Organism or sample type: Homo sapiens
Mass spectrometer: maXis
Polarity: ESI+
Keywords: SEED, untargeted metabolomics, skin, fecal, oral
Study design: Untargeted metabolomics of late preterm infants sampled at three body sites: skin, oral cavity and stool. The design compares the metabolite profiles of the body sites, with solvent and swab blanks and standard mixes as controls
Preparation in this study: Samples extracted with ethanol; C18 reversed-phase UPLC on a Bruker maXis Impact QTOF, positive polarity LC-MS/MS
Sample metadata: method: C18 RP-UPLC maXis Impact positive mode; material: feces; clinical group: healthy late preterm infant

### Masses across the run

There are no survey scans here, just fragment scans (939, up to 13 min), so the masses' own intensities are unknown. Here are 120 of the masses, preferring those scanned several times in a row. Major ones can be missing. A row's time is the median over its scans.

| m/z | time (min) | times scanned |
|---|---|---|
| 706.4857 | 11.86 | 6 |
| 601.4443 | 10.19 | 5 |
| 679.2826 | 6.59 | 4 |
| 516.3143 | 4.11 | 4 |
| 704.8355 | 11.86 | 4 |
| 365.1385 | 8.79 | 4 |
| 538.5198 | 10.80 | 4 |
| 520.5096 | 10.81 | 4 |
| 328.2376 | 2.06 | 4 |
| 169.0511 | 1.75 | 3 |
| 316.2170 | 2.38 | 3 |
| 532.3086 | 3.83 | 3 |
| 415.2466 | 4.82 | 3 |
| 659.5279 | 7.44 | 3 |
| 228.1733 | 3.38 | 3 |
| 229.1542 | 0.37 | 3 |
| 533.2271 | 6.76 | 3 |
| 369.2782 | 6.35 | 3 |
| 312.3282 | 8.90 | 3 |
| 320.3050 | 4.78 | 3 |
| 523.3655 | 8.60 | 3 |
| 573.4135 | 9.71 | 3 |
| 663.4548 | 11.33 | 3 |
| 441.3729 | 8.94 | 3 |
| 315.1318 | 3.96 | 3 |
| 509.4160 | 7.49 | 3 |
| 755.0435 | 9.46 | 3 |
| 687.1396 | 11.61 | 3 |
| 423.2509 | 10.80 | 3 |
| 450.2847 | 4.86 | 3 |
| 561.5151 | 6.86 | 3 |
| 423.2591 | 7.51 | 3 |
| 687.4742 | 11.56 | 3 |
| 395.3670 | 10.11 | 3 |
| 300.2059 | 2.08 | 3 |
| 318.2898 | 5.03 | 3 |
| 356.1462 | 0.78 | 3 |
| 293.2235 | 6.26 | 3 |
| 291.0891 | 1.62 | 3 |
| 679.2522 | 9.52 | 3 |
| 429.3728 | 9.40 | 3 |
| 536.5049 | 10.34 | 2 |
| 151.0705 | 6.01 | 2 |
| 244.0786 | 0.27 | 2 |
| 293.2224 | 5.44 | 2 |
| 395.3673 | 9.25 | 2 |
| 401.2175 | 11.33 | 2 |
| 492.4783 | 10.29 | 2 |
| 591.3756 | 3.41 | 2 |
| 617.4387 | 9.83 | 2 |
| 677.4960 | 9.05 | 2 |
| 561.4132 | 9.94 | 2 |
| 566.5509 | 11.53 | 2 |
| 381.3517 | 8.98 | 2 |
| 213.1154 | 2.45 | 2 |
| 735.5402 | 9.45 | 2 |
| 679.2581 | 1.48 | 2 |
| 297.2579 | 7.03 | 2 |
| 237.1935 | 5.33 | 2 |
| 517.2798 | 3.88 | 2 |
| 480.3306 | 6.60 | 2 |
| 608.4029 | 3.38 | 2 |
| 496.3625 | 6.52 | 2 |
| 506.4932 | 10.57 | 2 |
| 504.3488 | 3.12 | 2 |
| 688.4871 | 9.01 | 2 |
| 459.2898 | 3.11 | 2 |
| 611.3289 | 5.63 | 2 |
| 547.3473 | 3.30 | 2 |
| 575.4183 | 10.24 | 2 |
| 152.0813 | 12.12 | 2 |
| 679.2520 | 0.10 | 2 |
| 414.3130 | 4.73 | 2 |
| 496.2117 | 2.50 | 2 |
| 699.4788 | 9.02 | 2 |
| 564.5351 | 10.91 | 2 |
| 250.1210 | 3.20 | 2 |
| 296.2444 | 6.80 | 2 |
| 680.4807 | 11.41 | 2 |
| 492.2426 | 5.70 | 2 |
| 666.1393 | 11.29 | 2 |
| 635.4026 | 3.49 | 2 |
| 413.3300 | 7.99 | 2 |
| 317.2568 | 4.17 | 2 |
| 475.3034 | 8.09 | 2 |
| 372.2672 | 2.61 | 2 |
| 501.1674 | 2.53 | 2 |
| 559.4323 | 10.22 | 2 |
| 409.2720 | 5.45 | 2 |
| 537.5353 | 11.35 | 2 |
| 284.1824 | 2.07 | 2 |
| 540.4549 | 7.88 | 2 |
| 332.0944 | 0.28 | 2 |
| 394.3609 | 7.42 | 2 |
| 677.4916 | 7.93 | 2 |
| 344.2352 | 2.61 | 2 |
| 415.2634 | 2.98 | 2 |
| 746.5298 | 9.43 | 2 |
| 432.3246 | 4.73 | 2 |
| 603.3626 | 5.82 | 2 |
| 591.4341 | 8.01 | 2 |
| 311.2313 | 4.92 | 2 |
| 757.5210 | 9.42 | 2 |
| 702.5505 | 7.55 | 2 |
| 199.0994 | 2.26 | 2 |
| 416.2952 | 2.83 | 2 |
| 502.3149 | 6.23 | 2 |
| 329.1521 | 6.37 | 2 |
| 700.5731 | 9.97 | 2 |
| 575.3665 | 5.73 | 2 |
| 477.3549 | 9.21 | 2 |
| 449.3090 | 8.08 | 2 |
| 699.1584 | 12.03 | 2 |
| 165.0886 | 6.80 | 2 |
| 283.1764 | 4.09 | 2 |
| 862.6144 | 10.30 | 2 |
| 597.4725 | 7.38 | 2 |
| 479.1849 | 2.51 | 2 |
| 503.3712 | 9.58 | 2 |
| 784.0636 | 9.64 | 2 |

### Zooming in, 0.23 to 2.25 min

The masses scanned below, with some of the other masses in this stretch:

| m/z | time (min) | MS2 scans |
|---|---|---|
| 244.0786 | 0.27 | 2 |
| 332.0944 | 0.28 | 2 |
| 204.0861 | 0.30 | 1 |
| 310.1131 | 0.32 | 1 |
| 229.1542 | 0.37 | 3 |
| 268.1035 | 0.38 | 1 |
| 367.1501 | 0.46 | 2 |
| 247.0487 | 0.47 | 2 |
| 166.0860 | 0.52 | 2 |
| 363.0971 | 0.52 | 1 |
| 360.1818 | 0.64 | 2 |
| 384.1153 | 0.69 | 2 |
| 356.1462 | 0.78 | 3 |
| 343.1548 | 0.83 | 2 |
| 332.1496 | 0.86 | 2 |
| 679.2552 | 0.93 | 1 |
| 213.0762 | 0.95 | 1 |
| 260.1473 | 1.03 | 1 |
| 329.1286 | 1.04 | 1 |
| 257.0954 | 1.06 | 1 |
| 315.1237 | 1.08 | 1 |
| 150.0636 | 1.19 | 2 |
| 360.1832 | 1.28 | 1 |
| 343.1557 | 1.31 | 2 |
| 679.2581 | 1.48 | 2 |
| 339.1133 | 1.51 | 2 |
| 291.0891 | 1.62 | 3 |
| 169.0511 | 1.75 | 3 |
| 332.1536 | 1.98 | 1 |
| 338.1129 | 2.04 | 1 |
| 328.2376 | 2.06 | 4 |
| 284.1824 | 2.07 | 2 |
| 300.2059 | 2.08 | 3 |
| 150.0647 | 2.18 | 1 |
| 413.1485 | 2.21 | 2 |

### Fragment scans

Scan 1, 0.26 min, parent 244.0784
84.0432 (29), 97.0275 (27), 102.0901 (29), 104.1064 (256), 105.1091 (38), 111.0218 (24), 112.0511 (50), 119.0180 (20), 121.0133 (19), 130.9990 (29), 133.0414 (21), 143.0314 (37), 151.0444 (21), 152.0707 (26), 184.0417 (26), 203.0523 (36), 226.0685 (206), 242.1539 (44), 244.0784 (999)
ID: Likely formula C8H15NO6 ([M+Na]+, ion C8H15NNaO6+). This scan alone may not settle the call. Confidence 0.75.
Annotated peaks:
  m/z 97.0275 C5H5O2+
  m/z 104.1064 C5H14NO+ loss of C3HNaO5
  m/z 121.0133 C3H5O5+ loss of C5H10NNaO
  m/z 143.0314 C4H8NaO4+ loss of C4H7NO2
  m/z 152.0707 C8H10NO2+
  m/z 203.0523 C6H12NaO6+ loss of C2H3N
  m/z 226.0685 C8H13NNaO5+ loss of H2O
  m/z 244.0784 precursor

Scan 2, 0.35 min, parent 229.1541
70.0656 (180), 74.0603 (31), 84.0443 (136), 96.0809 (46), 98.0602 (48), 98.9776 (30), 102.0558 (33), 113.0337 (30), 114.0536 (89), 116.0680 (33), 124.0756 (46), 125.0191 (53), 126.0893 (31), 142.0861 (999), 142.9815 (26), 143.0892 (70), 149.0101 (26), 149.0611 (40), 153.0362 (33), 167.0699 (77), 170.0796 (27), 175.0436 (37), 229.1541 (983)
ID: Tentatively Tmap, CC(C(=O)N1CCCC1C(=O)[O-])[N+](C)(C)C (C11H21N2O3, [M]+). Confidence 0.65.
Chance of each structure:
  Tmap, CC(C(=O)N1CCCC1C(=O)[O-])[N+](C)(C)C as [M]+: 0.65
  C[N+](C)(C)CCC(=O)N1CCCC1C(=O)O as [M]+ (in silico): 0.03
  none of these: 0.32
Annotated peaks:
  m/z 70.0656 C4H8N+ loss of C7H13NO3
  m/z 84.0443 C4H6NO+ loss of C7H15NO2
  m/z 96.0809 C6H10N+ loss of C5H11NO3
  m/z 98.0602 C5H8NO+ loss of C6H13NO2
  m/z 124.0756 C7H10NO+ loss of C4H11NO2
  m/z 142.0861 C7H12NO2+ loss of C4H9NO
  m/z 229.1541 precursor

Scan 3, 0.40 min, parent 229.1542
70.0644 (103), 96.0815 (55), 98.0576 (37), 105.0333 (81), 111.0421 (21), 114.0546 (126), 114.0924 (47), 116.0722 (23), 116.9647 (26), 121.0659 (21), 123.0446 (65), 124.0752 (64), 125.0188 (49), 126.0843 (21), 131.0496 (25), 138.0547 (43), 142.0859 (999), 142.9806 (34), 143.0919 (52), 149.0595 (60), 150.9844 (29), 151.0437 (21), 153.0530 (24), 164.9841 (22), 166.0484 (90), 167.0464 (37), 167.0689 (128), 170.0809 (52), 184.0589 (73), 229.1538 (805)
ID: Ion formula C11H21N2O3+; adduct and structure open. This scan alone may not settle the call. Confidence 0.96.
Annotated peaks:
  m/z 70.0644 C4H8N+ loss of C7H13NO3
  m/z 96.0815 C6H10N+ loss of C5H11NO3
  m/z 105.0333 C7H5O+
  m/z 114.0546 C5H8NO2+ loss of C6H13NO
  m/z 123.0446 C7H7O2+
  m/z 124.0752 C7H10NO+ loss of C4H11NO2
  m/z 142.0859 C7H12NO2+ loss of C4H9NO
  m/z 170.0809 C8H12NO3+ loss of C3H9N
  m/z 229.1538 precursor

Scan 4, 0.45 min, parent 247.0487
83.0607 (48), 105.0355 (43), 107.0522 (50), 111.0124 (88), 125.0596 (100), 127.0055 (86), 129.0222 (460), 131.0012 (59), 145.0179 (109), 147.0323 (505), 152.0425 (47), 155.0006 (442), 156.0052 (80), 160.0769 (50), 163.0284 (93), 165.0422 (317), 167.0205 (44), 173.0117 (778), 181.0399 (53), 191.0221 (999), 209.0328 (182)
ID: Reads as calcium adduct ion (CaC8H15O6+). Confidence 0.76.

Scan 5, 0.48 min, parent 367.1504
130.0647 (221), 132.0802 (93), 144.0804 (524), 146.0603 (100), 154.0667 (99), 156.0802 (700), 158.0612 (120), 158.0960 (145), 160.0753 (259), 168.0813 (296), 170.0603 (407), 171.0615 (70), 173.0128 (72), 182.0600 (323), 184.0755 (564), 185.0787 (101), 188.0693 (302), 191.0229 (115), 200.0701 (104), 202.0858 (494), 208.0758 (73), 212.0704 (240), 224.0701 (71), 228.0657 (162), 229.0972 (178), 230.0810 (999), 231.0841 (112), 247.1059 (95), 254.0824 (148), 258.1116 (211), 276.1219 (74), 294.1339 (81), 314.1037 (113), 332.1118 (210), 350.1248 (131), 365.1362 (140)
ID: Mass differences fit NH3 to 350.1248, H2O + NH3 to 332.1118. Formula candidates: C17H23N2O7+ 0.86. Assuming C17H23N2O7+: fragments: 350.1248 C17H20NO7+, 332.1118 C17H18NO6+, 314.1037 C17H16NO5+, 294.1339 C15H20NO5+, 276.1219 C15H18NO4+, 258.1116 C15H16NO3+, 254.0824 C15H12NO3+, 247.1059 C13H15N2O3+, 230.0810 C13H12NO3+, 229.0972 C13H13N2O2+, 224.0701 C14H10NO2+, 208.0758 C14H10NO+, 202.0858 C12H12NO2+, 200.0701 C12H10NO2+, 188.0693 C11H10NO2+, 184.0755 C12H10NO+, 182.0600 C12H8NO+, 170.0603 C11H8NO+, 168.0813 C12H10N+, 160.0753 C10H10NO+, 158.0960 C11H12N+, 156.0802 C11H10N+, 146.0603 C9H8NO+, 144.0804 C10H10N+, 132.0802 C9H10N+, 130.0647 C9H8N+. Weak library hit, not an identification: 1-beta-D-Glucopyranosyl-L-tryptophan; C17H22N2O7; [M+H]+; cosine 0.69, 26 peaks.

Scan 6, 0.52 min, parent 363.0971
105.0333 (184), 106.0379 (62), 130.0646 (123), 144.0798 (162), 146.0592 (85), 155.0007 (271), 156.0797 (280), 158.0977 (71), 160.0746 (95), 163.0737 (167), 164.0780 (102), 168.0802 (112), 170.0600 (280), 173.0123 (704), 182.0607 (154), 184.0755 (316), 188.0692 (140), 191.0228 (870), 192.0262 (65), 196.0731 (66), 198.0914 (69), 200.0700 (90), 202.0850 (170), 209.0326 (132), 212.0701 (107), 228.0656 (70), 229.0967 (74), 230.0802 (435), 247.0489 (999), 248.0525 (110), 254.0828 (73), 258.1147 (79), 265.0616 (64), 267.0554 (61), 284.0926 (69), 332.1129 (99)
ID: By mass alone: 144.0798 C10H10N+, 130.0646 C9H8N+. Formula: undetermined. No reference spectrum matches.

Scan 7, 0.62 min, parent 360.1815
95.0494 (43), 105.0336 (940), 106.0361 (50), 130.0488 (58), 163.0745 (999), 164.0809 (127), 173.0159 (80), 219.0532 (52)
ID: Tentatively Di(propylene glycol) dibenzoate, CC(COCC(C)OC(=O)c1ccccc1)OC(=O)c1ccccc1 (C20H22O5, [M+NH4]+). Confidence 0.62.
Chance of each structure for C20H22O5 [M+NH4]+:
  Di(propylene glycol) dibenzoate, CC(COCC(C)OC(=O)c1ccccc1)OC(=O)c1ccccc1: 0.62
  2-(2-benzoyloxypropoxy)propyl benzoate, CC(COC(=O)c1ccccc1)OCC(C)OC(=O)c1ccccc1: 0.14
  2-(1-benzoyloxypropan-2-yloxy)propyl benzoate, CC(COC(=O)c1ccccc1)OC(C)COC(=O)c1ccccc1: 0.06
  3-(3-benzoyloxypropoxy)propyl benzoate, O=C(OCCCOCCCOC(=O)c1ccccc1)c1ccccc1: 0.04
  none of these: 0.14
Annotated peaks:
  m/z 95.0494 C6H7O+
  m/z 105.0336 C7H5O+
  m/z 163.0745 C10H11O2+ loss of C10H15NO3

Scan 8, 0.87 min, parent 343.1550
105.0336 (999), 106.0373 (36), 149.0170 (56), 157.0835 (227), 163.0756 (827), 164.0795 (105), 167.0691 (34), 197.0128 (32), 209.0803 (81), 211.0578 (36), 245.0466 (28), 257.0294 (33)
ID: Tentatively Di(propylene glycol) dibenzoate, CC(COCC(C)OC(=O)c1ccccc1)OC(=O)c1ccccc1 (C20H22O5, [M+H]+). Confidence 0.59.
Chance of each structure for C20H22O5 [M+H]+:
  Di(propylene glycol) dibenzoate, CC(COCC(C)OC(=O)c1ccccc1)OC(=O)c1ccccc1: 0.59
  2-(2-benzoyloxypropoxy)propyl benzoate, CC(COC(=O)c1ccccc1)OCC(C)OC(=O)c1ccccc1: 0.11
  3-(3-benzoyloxypropoxy)propyl benzoate, O=C(OCCCOCCCOC(=O)c1ccccc1)c1ccccc1: 0.10
  2-(1-benzoyloxypropan-2-yloxy)propyl benzoate, CC(COC(=O)c1ccccc1)OC(C)COC(=O)c1ccccc1: 0.09
  none of these: 0.11
Annotated peaks:
  m/z 105.0336 C7H5O+
  m/z 163.0756 C10H11O2+ loss of C10H12O3
  m/z 209.0803 C11H13O4+ loss of C9H10O

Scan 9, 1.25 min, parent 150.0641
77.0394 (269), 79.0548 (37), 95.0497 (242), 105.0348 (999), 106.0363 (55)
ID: Formula: undetermined. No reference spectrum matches.

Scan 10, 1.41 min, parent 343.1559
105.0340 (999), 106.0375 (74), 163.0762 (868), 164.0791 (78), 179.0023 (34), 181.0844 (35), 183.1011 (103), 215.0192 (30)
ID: Tentatively Di(propylene glycol) dibenzoate, CC(COCC(C)OC(=O)c1ccccc1)OC(=O)c1ccccc1 (C20H22O5, [M+H]+). Confidence 0.60. Likely class: Benzene and substituted derivatives.
Chance of each structure for C20H22O5 [M+H]+:
  Di(propylene glycol) dibenzoate, CC(COCC(C)OC(=O)c1ccccc1)OC(=O)c1ccccc1: 0.60
  2-(2-benzoyloxypropoxy)propyl benzoate, CC(COC(=O)c1ccccc1)OCC(C)OC(=O)c1ccccc1: 0.11
  3-(3-benzoyloxypropoxy)propyl benzoate, O=C(OCCCOCCCOC(=O)c1ccccc1)c1ccccc1: 0.10
  2-(1-benzoyloxypropan-2-yloxy)propyl benzoate, CC(COC(=O)c1ccccc1)OC(C)COC(=O)c1ccccc1: 0.09
  none of these: 0.10
Annotated peaks:
  m/z 105.0340 C7H5O+
  m/z 163.0762 C10H11O2+ loss of C10H12O3
  m/z 183.1011 C10H15O3+ loss of C10H8O2

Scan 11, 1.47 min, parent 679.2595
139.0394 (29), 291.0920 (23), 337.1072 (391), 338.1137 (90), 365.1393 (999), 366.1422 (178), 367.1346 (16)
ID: Formula candidates: C33H43O15+ 0.54. The first would be C33H42O15 as [M+H]+. Assuming C33H43O15+: fragments: 365.1393 C22H21O5+, 337.1072 C20H17O5+. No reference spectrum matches.

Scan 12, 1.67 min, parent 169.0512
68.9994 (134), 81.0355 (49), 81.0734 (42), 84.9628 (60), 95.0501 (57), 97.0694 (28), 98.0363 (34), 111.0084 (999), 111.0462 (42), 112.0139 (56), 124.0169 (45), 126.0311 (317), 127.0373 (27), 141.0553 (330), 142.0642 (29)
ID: Tentatively 2,6-Dimethoxyquinone, COC1=CC(=O)C=C(OC)C1=O (C8H8O4, [M+H]+). Confidence 0.60.
Chance of each structure for C8H8O4 [M+H]+:
  2,6-Dimethoxyquinone, COC1=CC(=O)C=C(OC)C1=O: 0.60
  2,5-Dimethoxy-1,4-benzoquinone, COC1=CC(=O)C(OC)=CC1=O: 0.14
  4,5-dimethoxycyclohexa-3,5-diene-1,2-dione, COC1=CC(=O)C(=O)C=C1OC: 0.05
  3,5-dimethoxycyclohexa-3,5-diene-1,2-dione, COC1=CC(=O)C(=O)C(OC)=C1: 0.04
  none of these: 0.17
Annotated peaks:
  m/z 95.0501 C6H7O+ loss of C2H2O3
  m/z 111.0084 C5H3O3+ loss of C3H6O
  m/z 126.0311 C6H6O3+•
  m/z 141.0553 C7H9O3+ loss of CO

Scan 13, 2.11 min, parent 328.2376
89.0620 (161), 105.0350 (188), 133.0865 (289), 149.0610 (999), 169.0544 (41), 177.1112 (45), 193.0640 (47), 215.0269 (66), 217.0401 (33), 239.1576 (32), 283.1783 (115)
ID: Mass differences fit C2H7N to 283.1783. Formula: undetermined. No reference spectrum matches.

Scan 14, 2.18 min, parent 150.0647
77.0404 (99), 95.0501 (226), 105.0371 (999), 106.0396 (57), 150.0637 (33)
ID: Likely formula C7H7N3O ([M+H]+, ion C7H8N3O+). Some main peaks are unassigned, so the spectrum may be mixed.

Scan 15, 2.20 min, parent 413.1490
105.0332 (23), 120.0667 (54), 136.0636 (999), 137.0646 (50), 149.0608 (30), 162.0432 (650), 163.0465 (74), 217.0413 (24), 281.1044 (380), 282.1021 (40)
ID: Reads as metal adduct ion. Confidence 0.58.

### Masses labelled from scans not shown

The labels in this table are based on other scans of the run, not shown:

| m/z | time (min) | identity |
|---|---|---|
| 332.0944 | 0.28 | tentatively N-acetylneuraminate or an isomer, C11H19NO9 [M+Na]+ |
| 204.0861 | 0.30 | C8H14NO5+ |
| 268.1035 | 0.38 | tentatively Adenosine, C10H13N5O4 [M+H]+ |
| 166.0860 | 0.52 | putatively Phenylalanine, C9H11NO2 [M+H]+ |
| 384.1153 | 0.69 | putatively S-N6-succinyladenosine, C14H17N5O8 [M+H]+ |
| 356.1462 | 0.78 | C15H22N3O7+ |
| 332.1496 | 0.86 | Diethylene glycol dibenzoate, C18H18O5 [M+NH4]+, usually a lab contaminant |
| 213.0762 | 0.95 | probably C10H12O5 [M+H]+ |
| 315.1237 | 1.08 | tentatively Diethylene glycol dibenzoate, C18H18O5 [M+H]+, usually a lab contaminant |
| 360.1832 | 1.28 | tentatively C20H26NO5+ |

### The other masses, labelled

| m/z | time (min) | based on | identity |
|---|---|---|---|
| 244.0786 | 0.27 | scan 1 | probably C8H15NO6 [M+Na]+ |
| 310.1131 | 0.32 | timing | probably [M+H]+ of the molecule that gives 332.0944 (tentatively N-acetylneuraminate or an isomer) |
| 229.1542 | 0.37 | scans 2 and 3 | tentatively Tmap, C11H21N2O3 [M]+ |
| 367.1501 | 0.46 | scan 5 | not assigned |
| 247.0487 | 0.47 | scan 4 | probably a calcium adduct ion |
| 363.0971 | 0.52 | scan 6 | not assigned |
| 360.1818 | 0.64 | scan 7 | tentatively Di(propylene glycol) dibenzoate, C20H22O5 [M+NH4]+, usually a lab contaminant |
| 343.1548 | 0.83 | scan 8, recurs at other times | tentatively Di(propylene glycol) dibenzoate, C20H22O5 [M+H]+, usually a lab contaminant (perhaps background, or a peak's tail) |
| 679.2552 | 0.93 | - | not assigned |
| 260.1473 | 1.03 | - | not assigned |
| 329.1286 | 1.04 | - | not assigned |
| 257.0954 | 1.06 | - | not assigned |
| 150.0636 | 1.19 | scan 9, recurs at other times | not assigned (perhaps background, or a peak's tail) |
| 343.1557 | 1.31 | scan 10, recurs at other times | tentatively Di(propylene glycol) dibenzoate, C20H22O5 [M+H]+, usually a lab contaminant (perhaps background, or a peak's tail) |
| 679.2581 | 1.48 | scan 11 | not assigned |
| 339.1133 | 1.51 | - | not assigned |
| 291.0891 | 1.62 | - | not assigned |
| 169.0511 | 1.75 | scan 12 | tentatively 2,6-Dimethoxyquinone, C8H8O4 [M+H]+ |
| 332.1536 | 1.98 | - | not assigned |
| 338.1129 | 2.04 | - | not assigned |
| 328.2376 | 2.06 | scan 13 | not assigned |
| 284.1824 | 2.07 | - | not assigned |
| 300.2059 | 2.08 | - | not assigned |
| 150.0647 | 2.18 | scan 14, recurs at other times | probably C7H7N3O [M+H]+ (the spectrum may be mixed) (perhaps background, or a peak's tail) |
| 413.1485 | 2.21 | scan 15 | probably a metal adduct ion |

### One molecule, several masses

- At 0.28 min, 2 masses probably come from one molecule, tentatively N-acetylneuraminate or an isomer (C11H19NO9): 332.0944 [M+Na]+ and 310.1131 [M+H]+.